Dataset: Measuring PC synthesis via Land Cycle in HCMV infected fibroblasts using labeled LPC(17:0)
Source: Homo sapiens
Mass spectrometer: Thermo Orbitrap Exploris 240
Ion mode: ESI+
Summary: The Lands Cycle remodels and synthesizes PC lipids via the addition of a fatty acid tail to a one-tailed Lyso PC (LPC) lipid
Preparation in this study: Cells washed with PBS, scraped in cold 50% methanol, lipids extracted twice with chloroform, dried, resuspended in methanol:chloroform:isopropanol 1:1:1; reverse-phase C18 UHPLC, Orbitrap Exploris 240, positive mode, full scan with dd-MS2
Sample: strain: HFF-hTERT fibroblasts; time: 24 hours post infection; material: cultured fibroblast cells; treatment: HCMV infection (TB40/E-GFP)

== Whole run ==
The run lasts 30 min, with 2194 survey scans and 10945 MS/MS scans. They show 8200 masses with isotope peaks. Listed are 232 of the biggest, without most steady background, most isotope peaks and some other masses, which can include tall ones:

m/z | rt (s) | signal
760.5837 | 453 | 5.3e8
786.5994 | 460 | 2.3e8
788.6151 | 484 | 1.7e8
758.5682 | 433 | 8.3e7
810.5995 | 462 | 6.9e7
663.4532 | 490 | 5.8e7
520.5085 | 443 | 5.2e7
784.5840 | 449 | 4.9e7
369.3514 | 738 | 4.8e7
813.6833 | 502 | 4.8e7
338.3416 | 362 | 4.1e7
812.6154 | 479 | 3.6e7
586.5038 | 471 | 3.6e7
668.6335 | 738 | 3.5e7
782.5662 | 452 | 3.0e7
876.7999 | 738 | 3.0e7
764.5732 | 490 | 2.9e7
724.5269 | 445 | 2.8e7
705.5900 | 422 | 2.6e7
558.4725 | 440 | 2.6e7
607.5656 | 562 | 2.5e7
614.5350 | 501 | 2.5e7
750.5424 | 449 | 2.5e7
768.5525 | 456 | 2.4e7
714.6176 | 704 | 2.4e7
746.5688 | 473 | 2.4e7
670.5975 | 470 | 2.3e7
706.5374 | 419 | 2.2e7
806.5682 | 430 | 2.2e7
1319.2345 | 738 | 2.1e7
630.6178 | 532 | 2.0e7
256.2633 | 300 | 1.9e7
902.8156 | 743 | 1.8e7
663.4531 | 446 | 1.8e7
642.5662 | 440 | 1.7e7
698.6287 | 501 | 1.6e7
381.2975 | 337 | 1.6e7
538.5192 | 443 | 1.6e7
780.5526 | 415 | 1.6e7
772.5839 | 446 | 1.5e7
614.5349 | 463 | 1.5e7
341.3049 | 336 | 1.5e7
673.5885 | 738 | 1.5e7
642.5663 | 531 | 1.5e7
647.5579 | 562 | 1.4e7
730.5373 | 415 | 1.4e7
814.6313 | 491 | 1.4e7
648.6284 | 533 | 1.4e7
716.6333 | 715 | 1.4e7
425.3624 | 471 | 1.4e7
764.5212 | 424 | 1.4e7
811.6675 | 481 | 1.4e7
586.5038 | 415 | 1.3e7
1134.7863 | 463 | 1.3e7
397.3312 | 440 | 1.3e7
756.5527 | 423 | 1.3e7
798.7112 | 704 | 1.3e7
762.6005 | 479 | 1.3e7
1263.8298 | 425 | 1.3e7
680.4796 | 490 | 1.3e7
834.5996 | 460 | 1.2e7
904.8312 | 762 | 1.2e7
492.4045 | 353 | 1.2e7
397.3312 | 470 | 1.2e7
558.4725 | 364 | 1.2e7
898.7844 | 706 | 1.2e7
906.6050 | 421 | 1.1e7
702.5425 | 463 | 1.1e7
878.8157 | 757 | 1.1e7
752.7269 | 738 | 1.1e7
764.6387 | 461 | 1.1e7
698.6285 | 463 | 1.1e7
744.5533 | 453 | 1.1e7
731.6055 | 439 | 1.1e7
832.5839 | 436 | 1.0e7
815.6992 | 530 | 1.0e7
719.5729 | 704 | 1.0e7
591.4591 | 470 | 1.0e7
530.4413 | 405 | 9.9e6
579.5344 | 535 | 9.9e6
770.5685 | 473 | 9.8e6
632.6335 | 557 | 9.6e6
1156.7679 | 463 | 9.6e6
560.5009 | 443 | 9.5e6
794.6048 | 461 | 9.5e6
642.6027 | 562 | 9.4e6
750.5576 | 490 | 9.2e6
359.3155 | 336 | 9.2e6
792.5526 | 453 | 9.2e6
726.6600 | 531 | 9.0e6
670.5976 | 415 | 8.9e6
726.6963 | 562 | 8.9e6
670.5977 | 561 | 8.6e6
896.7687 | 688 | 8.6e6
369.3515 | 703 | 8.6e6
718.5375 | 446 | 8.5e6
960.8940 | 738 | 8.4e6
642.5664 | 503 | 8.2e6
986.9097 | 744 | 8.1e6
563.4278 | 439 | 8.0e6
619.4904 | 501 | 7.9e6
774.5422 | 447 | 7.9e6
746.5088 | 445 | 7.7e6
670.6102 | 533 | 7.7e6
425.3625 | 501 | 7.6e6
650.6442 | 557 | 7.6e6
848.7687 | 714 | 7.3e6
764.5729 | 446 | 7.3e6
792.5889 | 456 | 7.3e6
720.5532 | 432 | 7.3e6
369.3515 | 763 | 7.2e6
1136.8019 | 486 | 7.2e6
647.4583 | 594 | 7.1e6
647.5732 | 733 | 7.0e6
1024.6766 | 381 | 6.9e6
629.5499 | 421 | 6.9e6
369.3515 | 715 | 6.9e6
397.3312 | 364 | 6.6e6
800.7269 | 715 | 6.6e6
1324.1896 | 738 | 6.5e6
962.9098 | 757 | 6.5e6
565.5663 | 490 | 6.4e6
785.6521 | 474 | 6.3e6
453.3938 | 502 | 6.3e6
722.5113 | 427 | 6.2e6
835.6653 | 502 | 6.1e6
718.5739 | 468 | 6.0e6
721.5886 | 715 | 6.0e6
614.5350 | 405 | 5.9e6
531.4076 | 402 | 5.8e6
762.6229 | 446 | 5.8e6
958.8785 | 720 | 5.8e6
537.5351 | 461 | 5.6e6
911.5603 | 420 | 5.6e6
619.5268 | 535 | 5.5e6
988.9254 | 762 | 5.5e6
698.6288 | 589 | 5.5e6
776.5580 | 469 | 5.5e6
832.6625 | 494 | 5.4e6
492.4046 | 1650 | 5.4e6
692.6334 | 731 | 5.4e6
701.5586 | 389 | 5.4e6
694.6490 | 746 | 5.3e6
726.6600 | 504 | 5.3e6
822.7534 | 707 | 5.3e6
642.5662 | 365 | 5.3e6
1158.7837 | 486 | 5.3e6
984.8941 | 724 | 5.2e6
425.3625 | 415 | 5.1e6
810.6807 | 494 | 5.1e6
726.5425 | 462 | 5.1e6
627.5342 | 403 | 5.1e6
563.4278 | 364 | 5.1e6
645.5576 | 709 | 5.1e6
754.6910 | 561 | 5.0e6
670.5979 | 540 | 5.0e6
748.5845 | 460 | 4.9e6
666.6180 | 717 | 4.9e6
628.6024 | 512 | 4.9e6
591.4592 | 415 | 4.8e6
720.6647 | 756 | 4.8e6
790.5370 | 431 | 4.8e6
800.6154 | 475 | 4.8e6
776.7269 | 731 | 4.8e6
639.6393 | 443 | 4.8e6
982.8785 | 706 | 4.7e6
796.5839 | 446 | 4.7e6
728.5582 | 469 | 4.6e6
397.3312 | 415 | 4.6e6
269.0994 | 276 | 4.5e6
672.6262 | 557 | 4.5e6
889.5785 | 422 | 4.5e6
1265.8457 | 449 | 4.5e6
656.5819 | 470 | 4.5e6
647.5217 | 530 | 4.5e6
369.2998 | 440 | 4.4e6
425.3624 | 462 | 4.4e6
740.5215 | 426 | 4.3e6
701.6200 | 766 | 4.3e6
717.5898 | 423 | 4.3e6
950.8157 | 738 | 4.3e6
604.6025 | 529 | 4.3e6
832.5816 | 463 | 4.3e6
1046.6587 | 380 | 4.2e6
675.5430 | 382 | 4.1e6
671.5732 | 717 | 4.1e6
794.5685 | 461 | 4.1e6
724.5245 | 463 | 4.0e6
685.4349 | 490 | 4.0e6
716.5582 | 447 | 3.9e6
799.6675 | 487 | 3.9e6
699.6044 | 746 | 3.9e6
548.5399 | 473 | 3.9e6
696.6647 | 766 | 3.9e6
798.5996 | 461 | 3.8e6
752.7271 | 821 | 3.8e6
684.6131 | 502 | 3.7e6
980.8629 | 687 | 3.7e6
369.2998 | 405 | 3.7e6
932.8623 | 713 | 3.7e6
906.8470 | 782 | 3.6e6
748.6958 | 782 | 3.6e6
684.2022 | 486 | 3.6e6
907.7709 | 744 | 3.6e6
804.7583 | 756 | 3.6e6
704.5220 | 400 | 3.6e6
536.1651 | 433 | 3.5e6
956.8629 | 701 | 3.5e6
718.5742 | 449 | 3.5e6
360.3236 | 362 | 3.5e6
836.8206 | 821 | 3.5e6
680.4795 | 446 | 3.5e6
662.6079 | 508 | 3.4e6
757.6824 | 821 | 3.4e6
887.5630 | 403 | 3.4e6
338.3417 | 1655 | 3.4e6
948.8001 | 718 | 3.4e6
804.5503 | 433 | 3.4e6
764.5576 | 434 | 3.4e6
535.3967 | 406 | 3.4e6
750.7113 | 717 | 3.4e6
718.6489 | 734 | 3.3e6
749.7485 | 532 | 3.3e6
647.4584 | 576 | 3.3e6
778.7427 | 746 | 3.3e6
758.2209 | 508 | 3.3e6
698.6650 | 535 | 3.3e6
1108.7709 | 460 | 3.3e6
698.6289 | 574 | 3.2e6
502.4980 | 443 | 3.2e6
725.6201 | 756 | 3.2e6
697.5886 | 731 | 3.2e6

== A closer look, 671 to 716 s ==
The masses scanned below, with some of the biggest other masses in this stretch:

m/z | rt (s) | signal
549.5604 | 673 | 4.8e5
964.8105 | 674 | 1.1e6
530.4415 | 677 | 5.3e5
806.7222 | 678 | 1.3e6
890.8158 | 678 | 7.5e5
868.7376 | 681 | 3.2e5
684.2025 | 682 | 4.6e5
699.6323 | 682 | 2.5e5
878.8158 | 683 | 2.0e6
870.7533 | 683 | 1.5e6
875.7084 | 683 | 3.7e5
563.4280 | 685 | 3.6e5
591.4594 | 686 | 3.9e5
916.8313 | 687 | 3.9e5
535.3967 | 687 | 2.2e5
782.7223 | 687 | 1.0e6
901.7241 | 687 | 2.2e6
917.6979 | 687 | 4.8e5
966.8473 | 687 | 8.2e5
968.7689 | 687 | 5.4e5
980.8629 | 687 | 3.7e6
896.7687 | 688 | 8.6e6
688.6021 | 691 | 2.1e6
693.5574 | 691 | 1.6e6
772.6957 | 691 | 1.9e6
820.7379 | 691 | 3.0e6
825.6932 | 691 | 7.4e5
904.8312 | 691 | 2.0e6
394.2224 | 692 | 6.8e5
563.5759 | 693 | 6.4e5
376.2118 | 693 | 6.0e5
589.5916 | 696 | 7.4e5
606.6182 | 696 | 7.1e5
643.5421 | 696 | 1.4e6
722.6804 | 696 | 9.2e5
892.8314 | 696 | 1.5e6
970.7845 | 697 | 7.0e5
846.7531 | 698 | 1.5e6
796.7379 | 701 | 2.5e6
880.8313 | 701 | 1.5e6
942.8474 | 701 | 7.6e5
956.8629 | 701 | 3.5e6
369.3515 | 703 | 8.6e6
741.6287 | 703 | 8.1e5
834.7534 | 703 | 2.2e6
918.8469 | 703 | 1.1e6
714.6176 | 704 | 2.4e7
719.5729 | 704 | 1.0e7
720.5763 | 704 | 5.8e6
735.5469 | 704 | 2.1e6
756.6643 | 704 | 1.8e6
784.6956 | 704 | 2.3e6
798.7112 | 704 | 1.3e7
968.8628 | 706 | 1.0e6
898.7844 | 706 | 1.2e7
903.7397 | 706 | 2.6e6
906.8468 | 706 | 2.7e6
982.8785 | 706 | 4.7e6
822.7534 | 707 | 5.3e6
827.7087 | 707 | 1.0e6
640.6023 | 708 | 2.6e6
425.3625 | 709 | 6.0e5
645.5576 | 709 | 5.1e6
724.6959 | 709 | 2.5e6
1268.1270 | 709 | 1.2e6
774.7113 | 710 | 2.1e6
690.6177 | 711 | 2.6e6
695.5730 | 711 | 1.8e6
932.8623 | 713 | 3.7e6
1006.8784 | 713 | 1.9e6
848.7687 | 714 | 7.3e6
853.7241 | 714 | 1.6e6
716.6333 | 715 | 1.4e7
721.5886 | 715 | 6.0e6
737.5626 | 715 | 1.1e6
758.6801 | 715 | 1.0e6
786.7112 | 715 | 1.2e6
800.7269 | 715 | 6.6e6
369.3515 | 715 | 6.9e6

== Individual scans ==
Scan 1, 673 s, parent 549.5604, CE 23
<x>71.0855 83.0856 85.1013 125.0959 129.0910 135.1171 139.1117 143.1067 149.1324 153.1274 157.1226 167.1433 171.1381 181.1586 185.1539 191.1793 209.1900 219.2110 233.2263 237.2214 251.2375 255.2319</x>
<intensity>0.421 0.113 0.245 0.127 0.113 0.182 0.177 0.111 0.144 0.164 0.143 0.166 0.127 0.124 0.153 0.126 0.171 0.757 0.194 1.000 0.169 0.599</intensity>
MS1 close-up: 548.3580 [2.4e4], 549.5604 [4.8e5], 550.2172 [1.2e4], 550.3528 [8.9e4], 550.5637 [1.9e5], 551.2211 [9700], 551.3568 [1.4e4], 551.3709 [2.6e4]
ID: Formula C37H72O2 ([M+H]+), rings plus double bonds: 2. No structure assigned.
Peak formulas, by exact mass:
  71.0855: C5H11+
  83.0856: C6H11+
  85.1013: C6H13+
  125.0959: C8H13O+
  129.0910: C7H13O2+
  135.1171: C10H15+
  139.1117: C9H15O+
  143.1067: C8H15O2+
  149.1324: C11H17+
  153.1274: C10H17O+
  157.1226: C9H17O2+
  167.1433: C11H19O+
  171.1381: C10H19O2+
  181.1586: C12H21O+
  185.1539: C11H21O2+
  191.1793: C14H23+
  209.1900: C14H25O+
  219.2110: C16H27+
  233.2263: C17H29+
  237.2214: C16H29O+
  251.2375: C17H31O+
  255.2319: C16H31O2+

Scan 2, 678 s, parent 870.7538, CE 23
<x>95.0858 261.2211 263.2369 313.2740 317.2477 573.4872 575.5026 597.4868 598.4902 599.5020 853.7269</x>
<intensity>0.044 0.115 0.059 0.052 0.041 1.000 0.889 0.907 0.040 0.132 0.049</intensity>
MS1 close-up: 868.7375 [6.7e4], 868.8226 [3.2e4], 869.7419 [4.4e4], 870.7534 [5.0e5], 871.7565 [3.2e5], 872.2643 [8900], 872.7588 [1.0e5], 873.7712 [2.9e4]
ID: Level 3: TG 52:5 | C55H96O6 | [M+NH4]+. Only the total of carbons and double bonds is known.
Peak formulas, by exact mass:
  95.0858: C7H11+
  261.2211: C18H29O+
  263.2369: C18H31O+
  313.2740: C19H37O3+
  317.2477: C21H33O2+
  573.4872: C37H65O4+
  575.5026: C37H67O4+
  597.4868: C39H65O4+
  599.5020: C39H67O4+
  853.7269: C55H97O6+ (NH3 lost)

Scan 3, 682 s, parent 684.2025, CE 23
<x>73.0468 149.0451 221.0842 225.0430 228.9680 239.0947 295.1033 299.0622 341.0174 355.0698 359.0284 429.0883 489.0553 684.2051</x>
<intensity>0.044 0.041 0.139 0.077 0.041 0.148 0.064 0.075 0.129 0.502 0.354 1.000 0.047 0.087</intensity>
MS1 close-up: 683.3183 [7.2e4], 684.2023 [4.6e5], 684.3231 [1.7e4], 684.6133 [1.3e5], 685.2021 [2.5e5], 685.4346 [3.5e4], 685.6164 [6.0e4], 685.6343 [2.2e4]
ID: Likely siloxane background ion.

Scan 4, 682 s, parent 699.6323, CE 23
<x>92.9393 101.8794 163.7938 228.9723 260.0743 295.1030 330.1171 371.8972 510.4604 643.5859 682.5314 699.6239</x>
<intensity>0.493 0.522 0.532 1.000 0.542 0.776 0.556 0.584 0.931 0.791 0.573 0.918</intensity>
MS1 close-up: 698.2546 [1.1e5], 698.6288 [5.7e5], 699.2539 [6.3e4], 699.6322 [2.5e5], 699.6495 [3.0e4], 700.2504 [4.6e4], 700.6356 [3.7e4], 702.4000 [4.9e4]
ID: Ion formula C42H84NO6+; adduct and structure open. What was isolated is the M+1 isotope of that ion.

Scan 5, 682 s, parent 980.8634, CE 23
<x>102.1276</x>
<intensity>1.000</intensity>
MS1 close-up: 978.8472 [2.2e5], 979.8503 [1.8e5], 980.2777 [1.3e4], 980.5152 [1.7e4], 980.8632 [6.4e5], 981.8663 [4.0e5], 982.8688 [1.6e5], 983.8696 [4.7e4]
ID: Ion formula probably C63H114NO6+. This scan alone may not settle the call.

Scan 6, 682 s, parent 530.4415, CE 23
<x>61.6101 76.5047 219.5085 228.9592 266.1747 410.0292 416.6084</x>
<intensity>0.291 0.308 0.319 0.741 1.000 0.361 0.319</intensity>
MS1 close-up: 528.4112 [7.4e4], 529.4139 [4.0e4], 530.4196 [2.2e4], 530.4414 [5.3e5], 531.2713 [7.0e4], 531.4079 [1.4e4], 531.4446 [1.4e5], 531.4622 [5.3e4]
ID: Ion formula C30H60NO6+; adduct and structure open. This scan alone may not settle the call. Some main peaks are unassigned, so the spectrum may be mixed.

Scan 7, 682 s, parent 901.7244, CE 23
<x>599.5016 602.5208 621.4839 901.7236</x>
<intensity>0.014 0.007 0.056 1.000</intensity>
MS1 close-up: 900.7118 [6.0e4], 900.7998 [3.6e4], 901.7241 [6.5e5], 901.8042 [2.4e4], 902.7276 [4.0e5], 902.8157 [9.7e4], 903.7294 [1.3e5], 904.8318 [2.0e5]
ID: Ion formula probably C57H98NaO6+.
Peak formulas, by exact mass:
  621.4839: C39H66NaO4+
  901.7236: C57H98NaO6+ (precursor)

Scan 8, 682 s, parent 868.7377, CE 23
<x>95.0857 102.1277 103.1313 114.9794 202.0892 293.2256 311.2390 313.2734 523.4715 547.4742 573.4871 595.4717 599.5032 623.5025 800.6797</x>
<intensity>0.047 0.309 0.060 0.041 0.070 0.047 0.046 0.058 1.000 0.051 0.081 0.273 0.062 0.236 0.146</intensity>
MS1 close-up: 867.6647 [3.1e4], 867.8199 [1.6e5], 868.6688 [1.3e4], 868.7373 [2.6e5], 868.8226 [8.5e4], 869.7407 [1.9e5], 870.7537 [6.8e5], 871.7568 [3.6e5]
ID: Ion formula C55H98NO6+; adduct and structure open. Class: Glycerolipids.
Peak formulas, by exact mass:
  95.0857: C7H11+
  293.2256: C22H29+
  313.2734: C19H37O3+
  523.4715: C33H63O4+
  573.4871: C37H65O4+
  595.4717: C39H63O4+
  599.5032: C39H67O4+
  623.5025: C41H67O4+

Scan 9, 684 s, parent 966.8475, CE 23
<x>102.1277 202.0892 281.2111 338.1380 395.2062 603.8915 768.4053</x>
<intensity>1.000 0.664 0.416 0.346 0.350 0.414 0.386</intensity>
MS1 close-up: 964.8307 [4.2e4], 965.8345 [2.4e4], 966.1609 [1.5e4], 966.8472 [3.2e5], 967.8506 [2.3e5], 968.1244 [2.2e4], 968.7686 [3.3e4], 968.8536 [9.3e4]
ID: Ion formula probably C62H112NO6+.

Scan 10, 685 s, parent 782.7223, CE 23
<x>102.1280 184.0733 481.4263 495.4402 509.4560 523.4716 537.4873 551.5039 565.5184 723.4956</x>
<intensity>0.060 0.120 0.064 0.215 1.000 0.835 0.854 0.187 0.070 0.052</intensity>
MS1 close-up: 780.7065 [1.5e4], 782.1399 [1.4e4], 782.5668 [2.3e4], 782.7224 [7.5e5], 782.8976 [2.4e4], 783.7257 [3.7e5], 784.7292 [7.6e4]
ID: Lipid: TG 45:0 (C48H92O6, [M+NH4]+).
Peak formulas, by exact mass:
  102.1280: C6H16N+
  481.4263: C30H57O4+
  495.4402: C31H59O4+
  509.4560: C32H61O4+
  523.4716: C33H63O4+
  537.4873: C34H65O4+
  551.5039: C35H67O4+
  565.5184: C36H69O4+

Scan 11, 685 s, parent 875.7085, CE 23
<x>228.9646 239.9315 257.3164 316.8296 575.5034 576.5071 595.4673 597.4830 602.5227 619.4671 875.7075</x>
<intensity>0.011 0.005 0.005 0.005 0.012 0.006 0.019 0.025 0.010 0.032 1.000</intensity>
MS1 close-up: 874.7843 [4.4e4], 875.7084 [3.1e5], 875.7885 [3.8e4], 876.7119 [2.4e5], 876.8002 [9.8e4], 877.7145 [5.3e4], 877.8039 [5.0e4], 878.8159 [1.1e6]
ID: Elutes with scan 2, and the two masses fit one molecule, C55H96O6, as [M+NH4]+ there and [M+Na]+ here. That would make the ion C55H96NaO6+.

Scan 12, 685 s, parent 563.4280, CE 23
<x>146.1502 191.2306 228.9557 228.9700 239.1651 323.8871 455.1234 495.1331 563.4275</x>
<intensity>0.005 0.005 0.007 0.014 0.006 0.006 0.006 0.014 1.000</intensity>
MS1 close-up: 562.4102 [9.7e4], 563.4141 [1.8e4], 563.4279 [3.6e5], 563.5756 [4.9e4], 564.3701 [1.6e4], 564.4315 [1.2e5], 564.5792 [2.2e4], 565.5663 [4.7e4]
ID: Ion formula probably C32H60NaO6+. This scan alone may not settle the call.

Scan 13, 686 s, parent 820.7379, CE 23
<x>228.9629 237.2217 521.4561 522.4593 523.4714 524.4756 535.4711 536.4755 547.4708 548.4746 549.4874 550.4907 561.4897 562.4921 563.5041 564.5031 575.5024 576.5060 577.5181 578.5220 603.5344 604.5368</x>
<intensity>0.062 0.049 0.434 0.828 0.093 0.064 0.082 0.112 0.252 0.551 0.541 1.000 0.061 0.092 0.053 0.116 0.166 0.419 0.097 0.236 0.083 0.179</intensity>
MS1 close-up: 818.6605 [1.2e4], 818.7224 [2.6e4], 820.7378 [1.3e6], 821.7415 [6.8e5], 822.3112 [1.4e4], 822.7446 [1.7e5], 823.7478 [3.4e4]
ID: Level 3: TG 48:2 | C51H94O6 | [M+NH4]+.
Peak formulas, by exact mass:
  237.2217: C16H29O+
  521.4561: C33H61O4+
  523.4714: C33H63O4+
  535.4711: C34H63O4+
  547.4708: C35H63O4+
  549.4874: C35H65O4+
  563.5041: C36H67O4+
  575.5024: C37H67O4+
  577.5181: C37H69O4+
  603.5344: C39H71O4+

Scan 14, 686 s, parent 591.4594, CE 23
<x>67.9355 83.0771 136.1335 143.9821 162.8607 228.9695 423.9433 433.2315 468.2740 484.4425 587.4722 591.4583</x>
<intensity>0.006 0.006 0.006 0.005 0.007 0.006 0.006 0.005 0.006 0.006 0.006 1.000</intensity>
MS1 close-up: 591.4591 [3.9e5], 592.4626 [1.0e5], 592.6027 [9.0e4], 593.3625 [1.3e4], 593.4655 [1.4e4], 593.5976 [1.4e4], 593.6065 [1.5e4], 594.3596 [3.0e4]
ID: Ion formula C34H64NaO6+; adduct and structure open. This ion alone may not settle the call.

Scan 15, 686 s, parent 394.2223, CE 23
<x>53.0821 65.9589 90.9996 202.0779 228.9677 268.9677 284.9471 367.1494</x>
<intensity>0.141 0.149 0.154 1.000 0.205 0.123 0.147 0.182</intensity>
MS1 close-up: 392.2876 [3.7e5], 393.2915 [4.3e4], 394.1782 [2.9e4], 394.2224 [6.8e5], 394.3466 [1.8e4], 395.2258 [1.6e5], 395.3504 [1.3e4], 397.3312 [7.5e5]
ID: Candidate ion formulas, none certain: C21H32NO6+ 0.11. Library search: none.

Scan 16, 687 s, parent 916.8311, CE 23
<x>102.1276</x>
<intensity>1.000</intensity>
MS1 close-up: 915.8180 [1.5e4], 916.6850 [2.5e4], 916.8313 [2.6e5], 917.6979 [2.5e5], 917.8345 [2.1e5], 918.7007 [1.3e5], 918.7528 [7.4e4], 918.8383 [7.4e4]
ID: Ion formula probably C58H110NO6+.

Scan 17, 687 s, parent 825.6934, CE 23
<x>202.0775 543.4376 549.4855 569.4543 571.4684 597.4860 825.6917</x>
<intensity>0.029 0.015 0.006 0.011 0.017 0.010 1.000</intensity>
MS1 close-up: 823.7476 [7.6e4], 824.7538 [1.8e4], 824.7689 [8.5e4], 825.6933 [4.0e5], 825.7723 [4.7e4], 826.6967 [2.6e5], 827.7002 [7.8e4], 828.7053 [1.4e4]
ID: Appears at about the same time as scan 13, and the two masses fit one molecule, C51H94O6, as [M+NH4]+ there and [M+Na]+ here. That would make the ion C51H94NaO6+.
Peak formulas, by exact mass:
  543.4376: C33H60NaO4+
  549.4855: C33H66NaO4+
  569.4543: C35H62NaO4+
  571.4684: C35H64NaO4+
  597.4860: C37H66NaO4+
  825.6917: C51H94NaO6+ (precursor)

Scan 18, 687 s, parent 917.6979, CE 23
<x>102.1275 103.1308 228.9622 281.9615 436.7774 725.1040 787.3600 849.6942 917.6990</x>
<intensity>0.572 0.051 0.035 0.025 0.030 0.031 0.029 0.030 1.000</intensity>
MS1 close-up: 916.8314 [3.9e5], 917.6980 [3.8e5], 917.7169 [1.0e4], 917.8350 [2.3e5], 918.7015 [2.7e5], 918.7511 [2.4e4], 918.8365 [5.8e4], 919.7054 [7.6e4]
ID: Appears at about the same time as scan 7, and the two masses fit one molecule, C57H98O6, as [M+Na]+ there and [M+K]+ here. The ion is then C57H98KO6+.

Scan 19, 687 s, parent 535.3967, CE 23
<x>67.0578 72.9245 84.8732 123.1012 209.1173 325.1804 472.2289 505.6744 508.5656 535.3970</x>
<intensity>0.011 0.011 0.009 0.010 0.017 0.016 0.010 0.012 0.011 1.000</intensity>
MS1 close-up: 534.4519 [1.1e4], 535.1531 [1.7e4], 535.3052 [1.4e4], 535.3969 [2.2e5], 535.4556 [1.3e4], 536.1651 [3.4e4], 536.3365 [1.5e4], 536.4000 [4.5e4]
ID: Ion formula probably C30H56NaO6+. This ion alone may not settle the call.

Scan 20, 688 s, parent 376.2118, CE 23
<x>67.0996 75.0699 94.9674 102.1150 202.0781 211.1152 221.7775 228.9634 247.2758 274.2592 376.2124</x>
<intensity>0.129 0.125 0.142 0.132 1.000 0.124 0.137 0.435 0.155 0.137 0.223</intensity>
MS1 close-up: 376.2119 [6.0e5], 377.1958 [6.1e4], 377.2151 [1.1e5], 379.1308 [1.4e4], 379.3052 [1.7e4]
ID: Ion formula probably C21H30NO5+. This scan alone may not settle the call. Some main peaks are unassigned, so the spectrum may be mixed.

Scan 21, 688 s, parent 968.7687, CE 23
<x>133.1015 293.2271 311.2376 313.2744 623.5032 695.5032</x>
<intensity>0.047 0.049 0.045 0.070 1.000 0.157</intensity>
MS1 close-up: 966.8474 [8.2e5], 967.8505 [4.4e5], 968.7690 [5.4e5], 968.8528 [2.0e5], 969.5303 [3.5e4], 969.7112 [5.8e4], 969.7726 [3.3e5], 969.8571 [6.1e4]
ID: [M+NH4]+ of TG 60:12, C63H98O6 (rule-based lipid annotation).
Peak formulas, by exact mass:
  133.1015: C10H13+
  293.2271: C22H29+
  311.2376: C22H31O+
  313.2744: C19H37O3+
  623.5032: C41H67O4+
  695.5032: C47H67O4+

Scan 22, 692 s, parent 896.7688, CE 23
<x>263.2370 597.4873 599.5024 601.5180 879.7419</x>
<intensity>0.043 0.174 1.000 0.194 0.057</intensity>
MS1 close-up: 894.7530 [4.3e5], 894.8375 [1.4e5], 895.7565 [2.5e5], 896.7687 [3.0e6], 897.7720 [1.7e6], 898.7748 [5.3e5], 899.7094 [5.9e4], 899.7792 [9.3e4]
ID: Comes out with scan 7, and together they fit one molecule, C57H98O6, as [M+Na]+ there and [M+NH4]+ here. Level 3: TG 54:6 | C57H98O6 | [M+NH4]+. Only the total of carbons and double bonds is known.
Peak formulas, by exact mass:
  263.2370: C18H31O+
  597.4873: C39H65O4+
  599.5024: C39H67O4+
  601.5180: C39H69O4+
  879.7419: C57H99O6+ (NH3 lost)

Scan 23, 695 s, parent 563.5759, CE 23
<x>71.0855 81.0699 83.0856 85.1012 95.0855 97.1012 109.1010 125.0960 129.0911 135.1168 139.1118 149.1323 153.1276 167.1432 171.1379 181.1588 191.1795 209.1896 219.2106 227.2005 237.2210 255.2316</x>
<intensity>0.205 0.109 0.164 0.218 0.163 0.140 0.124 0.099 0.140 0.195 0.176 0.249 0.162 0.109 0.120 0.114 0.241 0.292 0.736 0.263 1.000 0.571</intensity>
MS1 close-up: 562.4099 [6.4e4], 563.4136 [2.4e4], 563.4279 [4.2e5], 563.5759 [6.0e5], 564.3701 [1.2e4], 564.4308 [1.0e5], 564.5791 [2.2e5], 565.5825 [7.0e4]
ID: C38H75O2+ fits the precursor's mass; [M+H]+ of C38H74O2. Structure not assigned.
Peak formulas, by exact mass:
  71.0855: C5H11+
  81.0699: C6H9+
  83.0856: C6H11+
  85.1012: C6H13+
  95.0855: C7H11+
  97.1012: C7H13+
  109.1010: C8H13+
  125.0960: C8H13O+
  129.0911: C7H13O2+
  135.1168: C10H15+
  139.1118: C9H15O+
  149.1323: C11H17+
  153.1276: C10H17O+
  167.1432: C11H19O+
  171.1379: C10H19O2+
  181.1588: C12H21O+
  191.1795: C14H23+
  209.1896: C14H25O+
  219.2106: C16H27+
  227.2005: C14H27O2+
  237.2210: C16H29O+
  255.2316: C16H31O2+

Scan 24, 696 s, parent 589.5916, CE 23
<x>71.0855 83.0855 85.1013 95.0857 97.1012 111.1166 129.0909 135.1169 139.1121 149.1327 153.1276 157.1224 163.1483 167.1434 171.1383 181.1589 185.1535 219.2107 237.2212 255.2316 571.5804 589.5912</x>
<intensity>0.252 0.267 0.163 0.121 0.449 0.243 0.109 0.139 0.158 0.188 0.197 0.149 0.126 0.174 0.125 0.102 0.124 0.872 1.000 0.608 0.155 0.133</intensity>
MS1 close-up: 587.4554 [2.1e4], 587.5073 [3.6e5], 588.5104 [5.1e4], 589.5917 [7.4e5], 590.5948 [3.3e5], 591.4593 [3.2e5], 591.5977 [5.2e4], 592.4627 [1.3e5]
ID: Ion formula probably C40H77O2+.
Peak formulas, by exact mass:
  71.0855: C5H11+
  83.0855: C6H11+
  85.1013: C6H13+
  95.0857: C7H11+
  97.1012: C7H13+
  111.1166: C8H15+
  129.0909: C7H13O2+
  135.1169: C10H15+
  139.1121: C9H15O+
  149.1327: C11H17+
  153.1276: C10H17O+
  157.1224: C9H17O2+
  163.1483: C12H19+
  167.1434: C11H19O+
  171.1383: C10H19O2+
  181.1589: C12H21O+
  185.1535: C11H21O2+
  219.2107: C16H27+
  237.2212: C16H29O+
  255.2316: C16H31O2+
  571.5804: C40H75O+ (H2O lost)
  589.5912: C40H77O2+ (precursor)

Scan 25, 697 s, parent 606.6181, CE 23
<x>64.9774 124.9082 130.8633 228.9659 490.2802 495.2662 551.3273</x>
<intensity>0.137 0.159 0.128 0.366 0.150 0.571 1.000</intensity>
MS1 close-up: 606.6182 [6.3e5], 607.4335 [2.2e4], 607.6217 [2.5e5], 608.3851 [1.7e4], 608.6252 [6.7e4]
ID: Ion formula probably C40H80NO2+. This ion alone may not settle the call. Some main peaks are unassigned, so the spectrum may be mixed.

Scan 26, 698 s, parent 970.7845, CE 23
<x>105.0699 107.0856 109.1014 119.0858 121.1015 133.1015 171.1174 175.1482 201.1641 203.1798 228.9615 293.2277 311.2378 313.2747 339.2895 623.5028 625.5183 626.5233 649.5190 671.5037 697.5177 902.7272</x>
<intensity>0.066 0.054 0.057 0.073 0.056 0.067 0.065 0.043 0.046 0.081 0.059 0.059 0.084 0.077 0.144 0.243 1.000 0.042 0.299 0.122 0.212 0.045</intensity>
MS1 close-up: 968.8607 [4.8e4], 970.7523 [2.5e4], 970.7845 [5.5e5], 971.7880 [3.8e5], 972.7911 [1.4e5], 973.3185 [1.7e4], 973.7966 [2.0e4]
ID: Lipid: TG 60:11 (C63H100O6, [M+NH4]+). Sum composition; the individual chains are not resolved.
Peak formulas, by exact mass:
  105.0699: C8H9+
  107.0856: C8H11+
  109.1014: C8H13+
  119.0858: C9H11+
  121.1015: C9H13+
  133.1015: C10H13+
  171.1174: C13H15+
  175.1482: C13H19+
  201.1641: C15H21+
  203.1798: C15H23+
  311.2378: C22H31O+
  339.2895: C21H39O3+
  623.5028: C41H67O4+
  625.5183: C41H69O4+
  649.5190: C43H69O4+
  671.5037: C45H67O4+
  697.5177: C47H69O4+

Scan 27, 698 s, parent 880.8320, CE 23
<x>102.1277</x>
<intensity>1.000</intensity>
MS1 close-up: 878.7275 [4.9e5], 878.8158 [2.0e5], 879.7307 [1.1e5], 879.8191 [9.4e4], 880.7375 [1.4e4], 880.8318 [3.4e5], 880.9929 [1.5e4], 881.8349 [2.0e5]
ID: Ion formula C55H110NO6+; adduct and structure open.

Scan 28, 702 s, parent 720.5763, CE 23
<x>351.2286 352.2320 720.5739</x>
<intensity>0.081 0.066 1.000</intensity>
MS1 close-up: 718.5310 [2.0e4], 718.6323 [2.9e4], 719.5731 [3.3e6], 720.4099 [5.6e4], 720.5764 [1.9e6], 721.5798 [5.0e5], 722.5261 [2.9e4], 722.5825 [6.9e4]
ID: Probably CE 22:6, C49H76O2, as [M+Na]+. What was isolated is the M+1 isotope of that ion.

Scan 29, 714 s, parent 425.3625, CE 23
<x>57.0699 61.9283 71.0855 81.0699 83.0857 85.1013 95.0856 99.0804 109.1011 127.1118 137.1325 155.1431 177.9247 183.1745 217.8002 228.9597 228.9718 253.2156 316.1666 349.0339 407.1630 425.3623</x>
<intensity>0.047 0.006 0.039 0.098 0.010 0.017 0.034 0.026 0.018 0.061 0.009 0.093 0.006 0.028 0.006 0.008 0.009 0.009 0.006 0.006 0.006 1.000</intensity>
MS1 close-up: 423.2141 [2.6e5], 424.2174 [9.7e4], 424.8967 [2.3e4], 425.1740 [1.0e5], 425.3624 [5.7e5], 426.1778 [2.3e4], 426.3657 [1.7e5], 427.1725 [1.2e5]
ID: Ion formula C26H49O4+; adduct and structure open. Possibly formed in the source.
Peak formulas, by exact mass:
  57.0699: C4H9+
  71.0855: C5H11+
  81.0699: C6H9+
  83.0857: C6H11+
  85.1013: C6H13+
  95.0856: C7H11+
  99.0804: C6H11O+
  109.1011: C8H13+
  127.1118: C8H15O+
  137.1325: C10H17+
  155.1431: C10H19O+
  183.1745: C12H23O+
  253.2156: C16H29O2+
  425.3623: C26H49O4+ (precursor)

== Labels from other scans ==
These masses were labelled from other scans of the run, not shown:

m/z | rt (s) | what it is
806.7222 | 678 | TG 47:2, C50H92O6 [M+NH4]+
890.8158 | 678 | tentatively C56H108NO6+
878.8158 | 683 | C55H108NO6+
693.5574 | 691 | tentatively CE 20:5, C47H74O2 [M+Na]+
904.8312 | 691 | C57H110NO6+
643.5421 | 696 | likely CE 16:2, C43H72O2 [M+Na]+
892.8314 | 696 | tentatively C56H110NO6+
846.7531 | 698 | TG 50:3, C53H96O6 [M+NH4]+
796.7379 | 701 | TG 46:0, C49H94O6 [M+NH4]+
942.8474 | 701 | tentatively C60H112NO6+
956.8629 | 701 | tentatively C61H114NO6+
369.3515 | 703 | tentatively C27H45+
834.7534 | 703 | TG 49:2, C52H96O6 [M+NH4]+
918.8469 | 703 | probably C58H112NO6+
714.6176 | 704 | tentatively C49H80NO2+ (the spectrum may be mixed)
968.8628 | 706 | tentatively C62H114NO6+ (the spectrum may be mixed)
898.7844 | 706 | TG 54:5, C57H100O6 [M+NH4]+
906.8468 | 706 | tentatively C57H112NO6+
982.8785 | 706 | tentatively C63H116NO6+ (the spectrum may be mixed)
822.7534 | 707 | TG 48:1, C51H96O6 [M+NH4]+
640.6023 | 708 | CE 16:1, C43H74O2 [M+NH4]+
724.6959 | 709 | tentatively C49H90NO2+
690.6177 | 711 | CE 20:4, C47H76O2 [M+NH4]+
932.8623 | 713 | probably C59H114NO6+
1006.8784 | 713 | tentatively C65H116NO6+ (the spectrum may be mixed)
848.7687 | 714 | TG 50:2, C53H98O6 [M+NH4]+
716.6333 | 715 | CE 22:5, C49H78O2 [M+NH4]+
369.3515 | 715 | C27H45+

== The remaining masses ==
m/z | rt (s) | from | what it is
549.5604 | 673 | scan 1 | probably C37H72O2 [M+H]+
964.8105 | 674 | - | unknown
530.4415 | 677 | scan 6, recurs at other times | probably C30H60NO6+ (the spectrum may be mixed) (perhaps background, or a peak's tail)
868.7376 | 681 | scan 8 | C55H98NO6+
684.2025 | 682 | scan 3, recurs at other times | probably a siloxane background ion (perhaps background, or a peak's tail)
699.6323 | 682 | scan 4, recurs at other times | perhaps an isotope peak of C42H84NO6+ (perhaps background, or a peak's tail)
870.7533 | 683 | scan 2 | TG 52:5, C55H96O6 [M+NH4]+
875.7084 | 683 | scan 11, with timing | probably [M+Na]+ of the molecule that gives 870.7533 (TG 52:5)
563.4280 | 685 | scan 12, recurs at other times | tentatively C32H60NaO6+ (perhaps background, or a peak's tail)
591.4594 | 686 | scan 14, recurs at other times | probably C34H64NaO6+ (perhaps background, or a peak's tail)
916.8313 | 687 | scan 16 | tentatively C58H110NO6+
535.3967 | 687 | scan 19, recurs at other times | tentatively C30H56NaO6+ (perhaps background, or a peak's tail)
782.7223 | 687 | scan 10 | TG 45:0, C48H92O6 [M+NH4]+
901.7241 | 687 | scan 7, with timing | probably [M+Na]+ of the molecule that gives 896.7687 (TG 54:6)
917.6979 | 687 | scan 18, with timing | probably [M+K]+ of the molecule that gives 896.7687 (TG 54:6)
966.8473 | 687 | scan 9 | tentatively C62H112NO6+
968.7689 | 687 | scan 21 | TG 60:12, C63H98O6 [M+NH4]+
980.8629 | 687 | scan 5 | tentatively C63H114NO6+
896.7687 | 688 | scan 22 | TG 54:6, C57H98O6 [M+NH4]+
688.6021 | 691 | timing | probably [M+NH4]+ of the molecule that gives 693.5574 (tentatively CE 20:5)
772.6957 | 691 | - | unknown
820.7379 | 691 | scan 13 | TG 48:2, C51H94O6 [M+NH4]+
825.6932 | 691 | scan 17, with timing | probably [M+Na]+ of the molecule that gives 820.7379 (TG 48:2)
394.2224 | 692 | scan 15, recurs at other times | unknown (perhaps background, or a peak's tail)
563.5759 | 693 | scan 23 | probably C38H74O2 [M+H]+
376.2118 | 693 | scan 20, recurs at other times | tentatively C21H30NO5+ (the spectrum may be mixed) (perhaps background, or a peak's tail)
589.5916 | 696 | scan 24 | tentatively C40H77O2+
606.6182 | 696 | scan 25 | tentatively C40H80NO2+ (the spectrum may be mixed)
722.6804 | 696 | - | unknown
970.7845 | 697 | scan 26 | TG 60:11, C63H100O6 [M+NH4]+
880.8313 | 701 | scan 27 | C55H110NO6+
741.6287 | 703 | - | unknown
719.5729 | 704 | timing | probably [M+Na]+ of the molecule that gives 714.6176 (tentatively C49H76O2)
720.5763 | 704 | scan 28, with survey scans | probably an isotope peak of 719.5729
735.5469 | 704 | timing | probably [M+K]+ of the molecule that gives 714.6176 (tentatively C49H76O2)
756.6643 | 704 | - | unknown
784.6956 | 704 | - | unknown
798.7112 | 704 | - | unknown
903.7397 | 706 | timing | probably [M+Na]+ of the molecule that gives 898.7844 (TG 54:5)
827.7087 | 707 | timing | probably [M+Na]+ of the molecule that gives 822.7534 (TG 48:1)
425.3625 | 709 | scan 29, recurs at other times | C26H49O4+ (perhaps background, or a peak's tail)
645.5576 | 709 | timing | probably [M+Na]+ of the molecule that gives 640.6023 (CE 16:1)
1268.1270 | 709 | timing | probably [2M+Na]+ of the molecule that gives 640.6023 (CE 16:1)
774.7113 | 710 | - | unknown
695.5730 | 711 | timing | probably [M+Na]+ of the molecule that gives 690.6177 (CE 20:4)
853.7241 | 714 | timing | probably [M+Na]+ of the molecule that gives 848.7687 (TG 50:2)
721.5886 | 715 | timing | probably [M+Na]+ of the molecule that gives 716.6333 (CE 22:5)
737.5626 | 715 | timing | probably [M+K]+ of the molecule that gives 716.6333 (CE 22:5)
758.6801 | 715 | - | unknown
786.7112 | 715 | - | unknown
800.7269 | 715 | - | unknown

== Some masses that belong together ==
- At 683 s, 2 masses probably come from one molecule, TG 52:5 (C55H96O6): 870.7533 [M+NH4]+ and 875.7084 [M+Na]+.
- At 688 s, 3 masses probably come from one molecule, TG 54:6 (C57H98O6): 896.7687 [M+NH4]+, 901.7241 [M+Na]+ and 917.6979 [M+K]+.
- At 691 s, 2 masses probably come from one molecule, TG 48:2 (C51H94O6): 820.7379 [M+NH4]+ and 825.6932 [M+Na]+.
- At 691 s, 2 masses probably come from one molecule, tentatively CE 20:5 (C47H74O2): 693.5574 [M+Na]+ and 688.6021 [M+NH4]+.
- At 704 s, 3 masses probably come from one molecule, C49H76O2: 714.6176 [M+NH4]+, 719.5729 [M+Na]+ and 735.5469 [M+K]+.
- At 706 s, 2 masses probably come from one molecule, TG 54:5 (C57H100O6): 898.7844 [M+NH4]+ and 903.7397 [M+Na]+.
- At 707 s, 2 masses probably come from one molecule, TG 48:1 (C51H96O6): 822.7534 [M+NH4]+ and 827.7087 [M+Na]+.
- At 708 s, 3 masses probably come from one molecule, CE 16:1 (C43H74O2): 640.6023 [M+NH4]+, 645.5576 [M+Na]+ and 1268.1270 [2M+Na]+.
- At 711 s, 2 masses probably come from one molecule, CE 20:4 (C47H76O2): 690.6177 [M+NH4]+ and 695.5730 [M+Na]+.
- At 714 s, 2 masses probably come from one molecule, TG 50:2 (C53H98O6): 848.7687 [M+NH4]+ and 853.7241 [M+Na]+.
- At 715 s, 3 masses probably come from one molecule, CE 22:5 (C49H78O2): 716.6333 [M+NH4]+, 721.5886 [M+Na]+ and 737.5626 [M+K]+.